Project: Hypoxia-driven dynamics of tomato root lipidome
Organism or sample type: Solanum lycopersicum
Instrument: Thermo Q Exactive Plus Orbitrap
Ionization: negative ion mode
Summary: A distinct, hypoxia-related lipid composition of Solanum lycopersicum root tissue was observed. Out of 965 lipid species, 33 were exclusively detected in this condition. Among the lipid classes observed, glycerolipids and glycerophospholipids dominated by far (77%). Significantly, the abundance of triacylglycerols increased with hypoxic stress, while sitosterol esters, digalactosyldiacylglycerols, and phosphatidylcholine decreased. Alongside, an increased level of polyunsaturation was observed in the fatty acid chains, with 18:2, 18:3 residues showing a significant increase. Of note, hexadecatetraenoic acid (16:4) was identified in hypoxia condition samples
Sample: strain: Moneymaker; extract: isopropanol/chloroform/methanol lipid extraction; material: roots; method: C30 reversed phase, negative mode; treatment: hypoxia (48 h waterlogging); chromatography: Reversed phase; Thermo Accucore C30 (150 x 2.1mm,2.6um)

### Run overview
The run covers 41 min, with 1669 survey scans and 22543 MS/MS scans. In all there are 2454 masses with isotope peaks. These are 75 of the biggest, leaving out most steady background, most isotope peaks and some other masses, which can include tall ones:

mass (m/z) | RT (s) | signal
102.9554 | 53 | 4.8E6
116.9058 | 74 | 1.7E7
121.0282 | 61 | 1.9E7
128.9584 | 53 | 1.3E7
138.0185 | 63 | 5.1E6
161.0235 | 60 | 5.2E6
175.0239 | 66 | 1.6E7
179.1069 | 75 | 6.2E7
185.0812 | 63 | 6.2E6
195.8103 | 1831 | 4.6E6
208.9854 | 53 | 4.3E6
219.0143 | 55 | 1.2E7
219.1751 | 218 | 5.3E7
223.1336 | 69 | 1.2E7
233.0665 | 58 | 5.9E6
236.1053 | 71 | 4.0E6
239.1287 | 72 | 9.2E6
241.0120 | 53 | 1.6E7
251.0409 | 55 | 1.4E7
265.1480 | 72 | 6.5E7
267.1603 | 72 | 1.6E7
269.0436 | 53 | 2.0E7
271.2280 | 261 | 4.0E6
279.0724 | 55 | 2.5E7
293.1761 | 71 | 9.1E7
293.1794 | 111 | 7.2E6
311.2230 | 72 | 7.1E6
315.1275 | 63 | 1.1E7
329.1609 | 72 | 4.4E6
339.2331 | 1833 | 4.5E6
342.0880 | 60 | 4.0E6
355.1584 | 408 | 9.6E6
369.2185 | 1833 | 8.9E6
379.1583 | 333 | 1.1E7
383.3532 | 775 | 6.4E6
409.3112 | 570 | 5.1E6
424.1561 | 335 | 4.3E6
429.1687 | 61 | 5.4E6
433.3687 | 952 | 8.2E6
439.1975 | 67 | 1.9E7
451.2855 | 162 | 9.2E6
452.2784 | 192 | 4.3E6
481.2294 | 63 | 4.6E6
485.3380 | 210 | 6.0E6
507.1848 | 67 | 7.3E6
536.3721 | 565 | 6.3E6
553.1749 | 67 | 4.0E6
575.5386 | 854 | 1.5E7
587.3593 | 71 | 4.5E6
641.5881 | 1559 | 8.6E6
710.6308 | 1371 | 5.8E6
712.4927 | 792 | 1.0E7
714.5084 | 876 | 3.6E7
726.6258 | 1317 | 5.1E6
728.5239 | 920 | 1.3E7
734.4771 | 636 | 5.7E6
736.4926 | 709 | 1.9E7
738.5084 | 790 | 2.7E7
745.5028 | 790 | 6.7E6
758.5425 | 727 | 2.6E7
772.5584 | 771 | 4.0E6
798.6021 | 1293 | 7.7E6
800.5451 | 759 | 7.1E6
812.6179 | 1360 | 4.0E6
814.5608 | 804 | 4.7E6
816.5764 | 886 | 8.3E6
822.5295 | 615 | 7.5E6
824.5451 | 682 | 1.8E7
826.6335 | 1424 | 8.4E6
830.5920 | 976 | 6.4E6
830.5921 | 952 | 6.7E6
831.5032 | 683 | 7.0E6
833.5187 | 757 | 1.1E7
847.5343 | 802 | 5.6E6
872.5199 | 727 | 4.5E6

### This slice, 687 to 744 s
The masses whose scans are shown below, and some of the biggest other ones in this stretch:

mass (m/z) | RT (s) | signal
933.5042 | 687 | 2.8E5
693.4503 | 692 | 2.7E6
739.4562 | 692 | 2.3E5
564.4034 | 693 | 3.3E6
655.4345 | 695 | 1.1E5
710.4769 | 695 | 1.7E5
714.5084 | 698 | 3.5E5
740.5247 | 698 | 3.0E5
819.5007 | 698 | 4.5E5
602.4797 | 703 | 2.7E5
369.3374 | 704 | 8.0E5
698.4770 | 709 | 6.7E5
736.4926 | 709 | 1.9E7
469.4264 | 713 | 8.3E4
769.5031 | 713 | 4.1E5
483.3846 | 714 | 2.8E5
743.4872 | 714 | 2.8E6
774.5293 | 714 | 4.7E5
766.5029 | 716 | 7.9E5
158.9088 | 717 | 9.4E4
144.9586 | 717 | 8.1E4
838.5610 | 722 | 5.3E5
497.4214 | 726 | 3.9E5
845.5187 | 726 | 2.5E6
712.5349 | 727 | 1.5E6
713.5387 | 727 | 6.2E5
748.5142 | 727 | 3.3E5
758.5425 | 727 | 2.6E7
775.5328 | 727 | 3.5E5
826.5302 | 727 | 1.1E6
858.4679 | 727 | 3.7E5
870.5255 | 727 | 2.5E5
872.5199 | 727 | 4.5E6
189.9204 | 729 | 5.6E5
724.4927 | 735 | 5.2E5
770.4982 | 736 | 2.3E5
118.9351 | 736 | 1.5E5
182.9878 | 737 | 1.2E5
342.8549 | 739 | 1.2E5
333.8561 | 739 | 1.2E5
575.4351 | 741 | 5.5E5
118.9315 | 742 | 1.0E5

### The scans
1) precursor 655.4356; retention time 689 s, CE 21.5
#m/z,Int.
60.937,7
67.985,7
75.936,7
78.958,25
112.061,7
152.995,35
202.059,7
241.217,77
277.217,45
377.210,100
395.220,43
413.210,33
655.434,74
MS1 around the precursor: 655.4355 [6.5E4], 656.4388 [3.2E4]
Level 3: PA 15:0_18:3 | C36H65O8P | [M-H]-.
Peak assignments:
  241.217 C15H29O2-
  277.217 C18H29O2-
  377.210 C18H34O6P-
  395.220 C18H36O7P-
  413.210 C21H34O6P-
  655.434 C36H64O8P- (precursor)

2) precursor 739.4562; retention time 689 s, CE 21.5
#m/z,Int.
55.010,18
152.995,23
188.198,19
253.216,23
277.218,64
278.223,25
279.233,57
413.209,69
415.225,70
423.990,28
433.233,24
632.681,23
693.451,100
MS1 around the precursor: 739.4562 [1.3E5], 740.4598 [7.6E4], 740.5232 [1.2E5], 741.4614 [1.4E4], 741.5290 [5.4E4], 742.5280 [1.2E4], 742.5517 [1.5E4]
Composition C40H68O10P-; not identified further. Class: Glycerophospholipids.
Peak assignments:
  152.995 C3H6O5P-
  253.216 C16H29O2-
  277.218 C18H29O2-
  279.233 C18H31O2-
  413.209 C21H34O6P-
  415.225 C21H36O6P-
  693.451 C39H66O8P- loss of CH2O2

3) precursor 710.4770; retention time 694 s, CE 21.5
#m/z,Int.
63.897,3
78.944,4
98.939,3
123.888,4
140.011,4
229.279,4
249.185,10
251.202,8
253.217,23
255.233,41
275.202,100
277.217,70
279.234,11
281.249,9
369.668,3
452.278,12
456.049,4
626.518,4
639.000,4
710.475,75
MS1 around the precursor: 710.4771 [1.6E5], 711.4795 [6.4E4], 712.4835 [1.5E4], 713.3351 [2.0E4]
Level 3: PE 34:4 | C39H70NO8P | [M-H]-.
Peak assignments:
  140.011 C2H7NO4P-
  249.185 C16H25O2-
  251.202 C16H27O2-
  253.217 C16H29O2-
  255.233 C16H31O2-
  275.202 C18H27O2-
  277.217 C18H29O2-
  281.249 C18H33O2-
  452.278 C21H43NO7P-
  710.475 C39H69NO8P- (precursor)

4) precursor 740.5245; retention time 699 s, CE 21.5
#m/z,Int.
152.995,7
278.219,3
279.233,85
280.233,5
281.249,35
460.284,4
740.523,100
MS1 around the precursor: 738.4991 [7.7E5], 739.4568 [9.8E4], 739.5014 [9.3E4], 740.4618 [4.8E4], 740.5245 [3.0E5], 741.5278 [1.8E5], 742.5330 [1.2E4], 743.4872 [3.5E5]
Likely formula C41H76NO8P ([M-H]-, ion C41H75NO8P-). Class: Glycerophospholipids.
Peak assignments:
  152.995 C3H6O5P-
  279.233 C18H31O2-
  281.249 C18H33O2-
  460.284 C23H43NO6P-
  740.523 C41H75NO8P- (precursor)

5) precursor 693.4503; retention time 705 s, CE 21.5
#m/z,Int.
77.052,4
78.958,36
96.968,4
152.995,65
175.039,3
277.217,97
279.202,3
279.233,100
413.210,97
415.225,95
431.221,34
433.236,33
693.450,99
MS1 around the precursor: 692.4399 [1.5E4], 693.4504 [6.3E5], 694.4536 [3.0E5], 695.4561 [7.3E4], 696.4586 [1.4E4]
Lipid: PA 18:2_18:3 (C39H67O8P, [M-H]-). Double-bond positions are not determined.
Peak assignments:
  277.217 C18H29O2-
  279.233 C18H31O2-
  413.210 C21H34O6P-
  415.225 C21H36O6P-
  431.221 C21H36O7P-
  433.236 C21H38O7P-
  693.450 C39H66O8P- (precursor)

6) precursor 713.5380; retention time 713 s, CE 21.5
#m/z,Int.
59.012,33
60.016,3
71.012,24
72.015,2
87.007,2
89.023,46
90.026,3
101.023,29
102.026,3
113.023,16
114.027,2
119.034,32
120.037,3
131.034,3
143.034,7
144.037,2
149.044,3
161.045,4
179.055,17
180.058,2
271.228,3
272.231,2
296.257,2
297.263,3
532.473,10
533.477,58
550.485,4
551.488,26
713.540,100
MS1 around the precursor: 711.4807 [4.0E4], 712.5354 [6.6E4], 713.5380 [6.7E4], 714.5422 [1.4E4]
Best ion formula, uncertain: C40H74NO9-. What was isolated is the M+1 isotope of that ion.

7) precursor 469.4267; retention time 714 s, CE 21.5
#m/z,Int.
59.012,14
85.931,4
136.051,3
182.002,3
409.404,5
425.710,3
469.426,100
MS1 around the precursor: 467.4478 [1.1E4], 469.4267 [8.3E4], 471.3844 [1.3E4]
Best ion formula, uncertain: C29H57O4-.

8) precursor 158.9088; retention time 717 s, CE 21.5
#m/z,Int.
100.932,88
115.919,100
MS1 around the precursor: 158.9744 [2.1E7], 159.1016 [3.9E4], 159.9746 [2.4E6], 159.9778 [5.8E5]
Likely inorganic or metal-containing ion. The spectrum may be mixed.

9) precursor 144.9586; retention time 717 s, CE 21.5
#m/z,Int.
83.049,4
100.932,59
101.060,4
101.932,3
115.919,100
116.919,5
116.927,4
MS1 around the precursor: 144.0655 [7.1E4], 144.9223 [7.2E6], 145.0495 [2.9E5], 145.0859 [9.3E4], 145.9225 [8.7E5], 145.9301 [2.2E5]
Likely inorganic or metal-containing ion. The spectrum may be mixed.

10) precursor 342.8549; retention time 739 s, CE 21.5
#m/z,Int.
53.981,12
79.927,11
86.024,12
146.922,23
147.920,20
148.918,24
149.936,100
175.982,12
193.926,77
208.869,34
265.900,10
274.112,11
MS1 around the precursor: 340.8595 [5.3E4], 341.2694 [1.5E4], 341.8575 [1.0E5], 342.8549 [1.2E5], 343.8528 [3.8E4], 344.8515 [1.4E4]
Likely inorganic or metal-containing ion.

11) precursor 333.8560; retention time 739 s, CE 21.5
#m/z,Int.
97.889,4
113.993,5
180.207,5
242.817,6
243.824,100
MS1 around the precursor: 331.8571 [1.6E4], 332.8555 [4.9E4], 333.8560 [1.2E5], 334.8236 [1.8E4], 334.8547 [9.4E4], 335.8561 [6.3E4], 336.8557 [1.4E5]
Likely inorganic or metal-containing ion.

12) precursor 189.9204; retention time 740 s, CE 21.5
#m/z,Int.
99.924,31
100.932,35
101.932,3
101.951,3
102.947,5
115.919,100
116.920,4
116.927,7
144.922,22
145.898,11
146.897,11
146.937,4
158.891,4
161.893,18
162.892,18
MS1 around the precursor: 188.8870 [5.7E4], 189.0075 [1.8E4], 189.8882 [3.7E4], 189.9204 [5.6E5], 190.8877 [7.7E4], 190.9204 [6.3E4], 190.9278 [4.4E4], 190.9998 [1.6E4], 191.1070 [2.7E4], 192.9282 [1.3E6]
Likely inorganic or metal-containing ion.

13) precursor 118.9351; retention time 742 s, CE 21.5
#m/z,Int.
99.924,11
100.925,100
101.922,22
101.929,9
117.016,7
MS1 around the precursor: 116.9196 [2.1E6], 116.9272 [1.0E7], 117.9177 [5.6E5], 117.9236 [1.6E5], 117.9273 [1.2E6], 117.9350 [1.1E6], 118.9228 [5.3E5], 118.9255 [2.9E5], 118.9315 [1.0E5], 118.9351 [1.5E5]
Likely inorganic or metal-containing ion. This scan alone may not settle the call. The spectrum may be mixed.

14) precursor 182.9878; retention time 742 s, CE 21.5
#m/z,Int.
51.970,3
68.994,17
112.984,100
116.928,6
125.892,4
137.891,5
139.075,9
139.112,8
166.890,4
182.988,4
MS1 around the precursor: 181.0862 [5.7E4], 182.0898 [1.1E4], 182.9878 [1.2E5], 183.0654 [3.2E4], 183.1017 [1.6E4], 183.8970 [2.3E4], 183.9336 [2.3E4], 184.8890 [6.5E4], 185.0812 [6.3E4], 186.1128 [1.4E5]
Likely inorganic or metal-containing ion.

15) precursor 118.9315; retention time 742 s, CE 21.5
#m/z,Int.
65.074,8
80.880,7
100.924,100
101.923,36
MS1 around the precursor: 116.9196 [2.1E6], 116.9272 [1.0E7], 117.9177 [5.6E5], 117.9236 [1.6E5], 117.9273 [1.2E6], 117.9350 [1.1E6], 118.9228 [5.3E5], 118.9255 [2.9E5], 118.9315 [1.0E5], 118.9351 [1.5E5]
Likely inorganic or metal-containing ion. This scan alone may not settle the call. The spectrum may be mixed.

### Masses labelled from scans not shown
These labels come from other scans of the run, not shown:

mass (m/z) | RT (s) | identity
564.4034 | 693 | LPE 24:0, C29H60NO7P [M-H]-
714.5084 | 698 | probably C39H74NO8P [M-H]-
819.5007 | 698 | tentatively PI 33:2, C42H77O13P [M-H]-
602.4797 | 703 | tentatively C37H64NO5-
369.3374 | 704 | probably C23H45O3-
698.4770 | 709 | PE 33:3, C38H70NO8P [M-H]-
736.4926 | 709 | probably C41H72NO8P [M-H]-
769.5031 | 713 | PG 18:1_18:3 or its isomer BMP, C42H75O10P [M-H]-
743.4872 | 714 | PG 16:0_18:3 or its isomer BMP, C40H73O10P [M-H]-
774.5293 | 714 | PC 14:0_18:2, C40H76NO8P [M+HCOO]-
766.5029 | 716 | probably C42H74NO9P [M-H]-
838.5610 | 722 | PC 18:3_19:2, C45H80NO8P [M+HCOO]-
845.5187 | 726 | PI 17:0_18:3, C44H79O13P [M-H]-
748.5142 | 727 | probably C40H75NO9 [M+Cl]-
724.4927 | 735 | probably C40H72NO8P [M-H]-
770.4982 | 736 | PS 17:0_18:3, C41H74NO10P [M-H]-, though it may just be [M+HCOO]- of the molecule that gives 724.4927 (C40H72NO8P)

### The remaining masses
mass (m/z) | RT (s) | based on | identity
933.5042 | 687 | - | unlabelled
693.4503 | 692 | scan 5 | PA 18:2_18:3, C39H67O8P [M-H]-
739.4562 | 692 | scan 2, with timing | probably [M+HCOO]- of the molecule that gives 693.4503 (PA 18:2_18:3)
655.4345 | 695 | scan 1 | PA 15:0_18:3, C36H65O8P [M-H]-
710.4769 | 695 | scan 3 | PE 34:4, C39H70NO8P [M-H]-
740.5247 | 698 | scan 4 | probably C41H76NO8P [M-H]-
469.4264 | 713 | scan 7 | tentatively C29H57O4-
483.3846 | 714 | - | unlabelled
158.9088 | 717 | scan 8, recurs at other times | probably an inorganic or metal-containing ion (perhaps background, or a peak's tail)
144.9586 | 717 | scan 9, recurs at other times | probably an inorganic or metal-containing ion (perhaps background, or a peak's tail)
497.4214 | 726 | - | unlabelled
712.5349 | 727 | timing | probably [M-H]- of the molecule that gives 748.5142 (C40H75NO9)
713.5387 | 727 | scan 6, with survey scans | probably an isotope peak of 712.5349
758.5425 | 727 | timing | probably [M+HCOO]- of the molecule that gives 748.5142 (C40H75NO9)
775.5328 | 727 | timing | probably [M+NO3]- of the molecule that gives 748.5142 (C40H75NO9)
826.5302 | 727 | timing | probably [M+CF3COO]- of the molecule that gives 748.5142 (C40H75NO9)
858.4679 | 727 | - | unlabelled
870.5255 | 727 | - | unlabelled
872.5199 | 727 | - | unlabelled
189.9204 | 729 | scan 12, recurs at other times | probably an inorganic or metal-containing ion (perhaps background, or a peak's tail)
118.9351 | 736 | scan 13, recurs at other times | probably an inorganic or metal-containing ion (perhaps background, or a peak's tail)
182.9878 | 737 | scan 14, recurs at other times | probably an inorganic or metal-containing ion (perhaps background, or a peak's tail)
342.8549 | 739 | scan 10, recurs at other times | probably an inorganic or metal-containing ion (perhaps background, or a peak's tail)
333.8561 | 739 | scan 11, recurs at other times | probably an inorganic or metal-containing ion (perhaps background, or a peak's tail)
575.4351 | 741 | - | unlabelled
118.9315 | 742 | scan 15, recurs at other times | probably an inorganic or metal-containing ion (perhaps background, or a peak's tail)

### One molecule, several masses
- At 692 s, 2 masses probably come from one molecule, PA 18:2_18:3 (C39H67O8P): 693.4503 [M-H]- and 739.4562 [M+HCOO]-.
- At 727 s, 5 masses probably come from one molecule, C40H75NO9: 748.5142 [M+Cl]-, 712.5349 [M-H]-, 758.5425 [M+HCOO]-, 775.5328 [M+NO3]- and 826.5302 [M+CF3COO]-.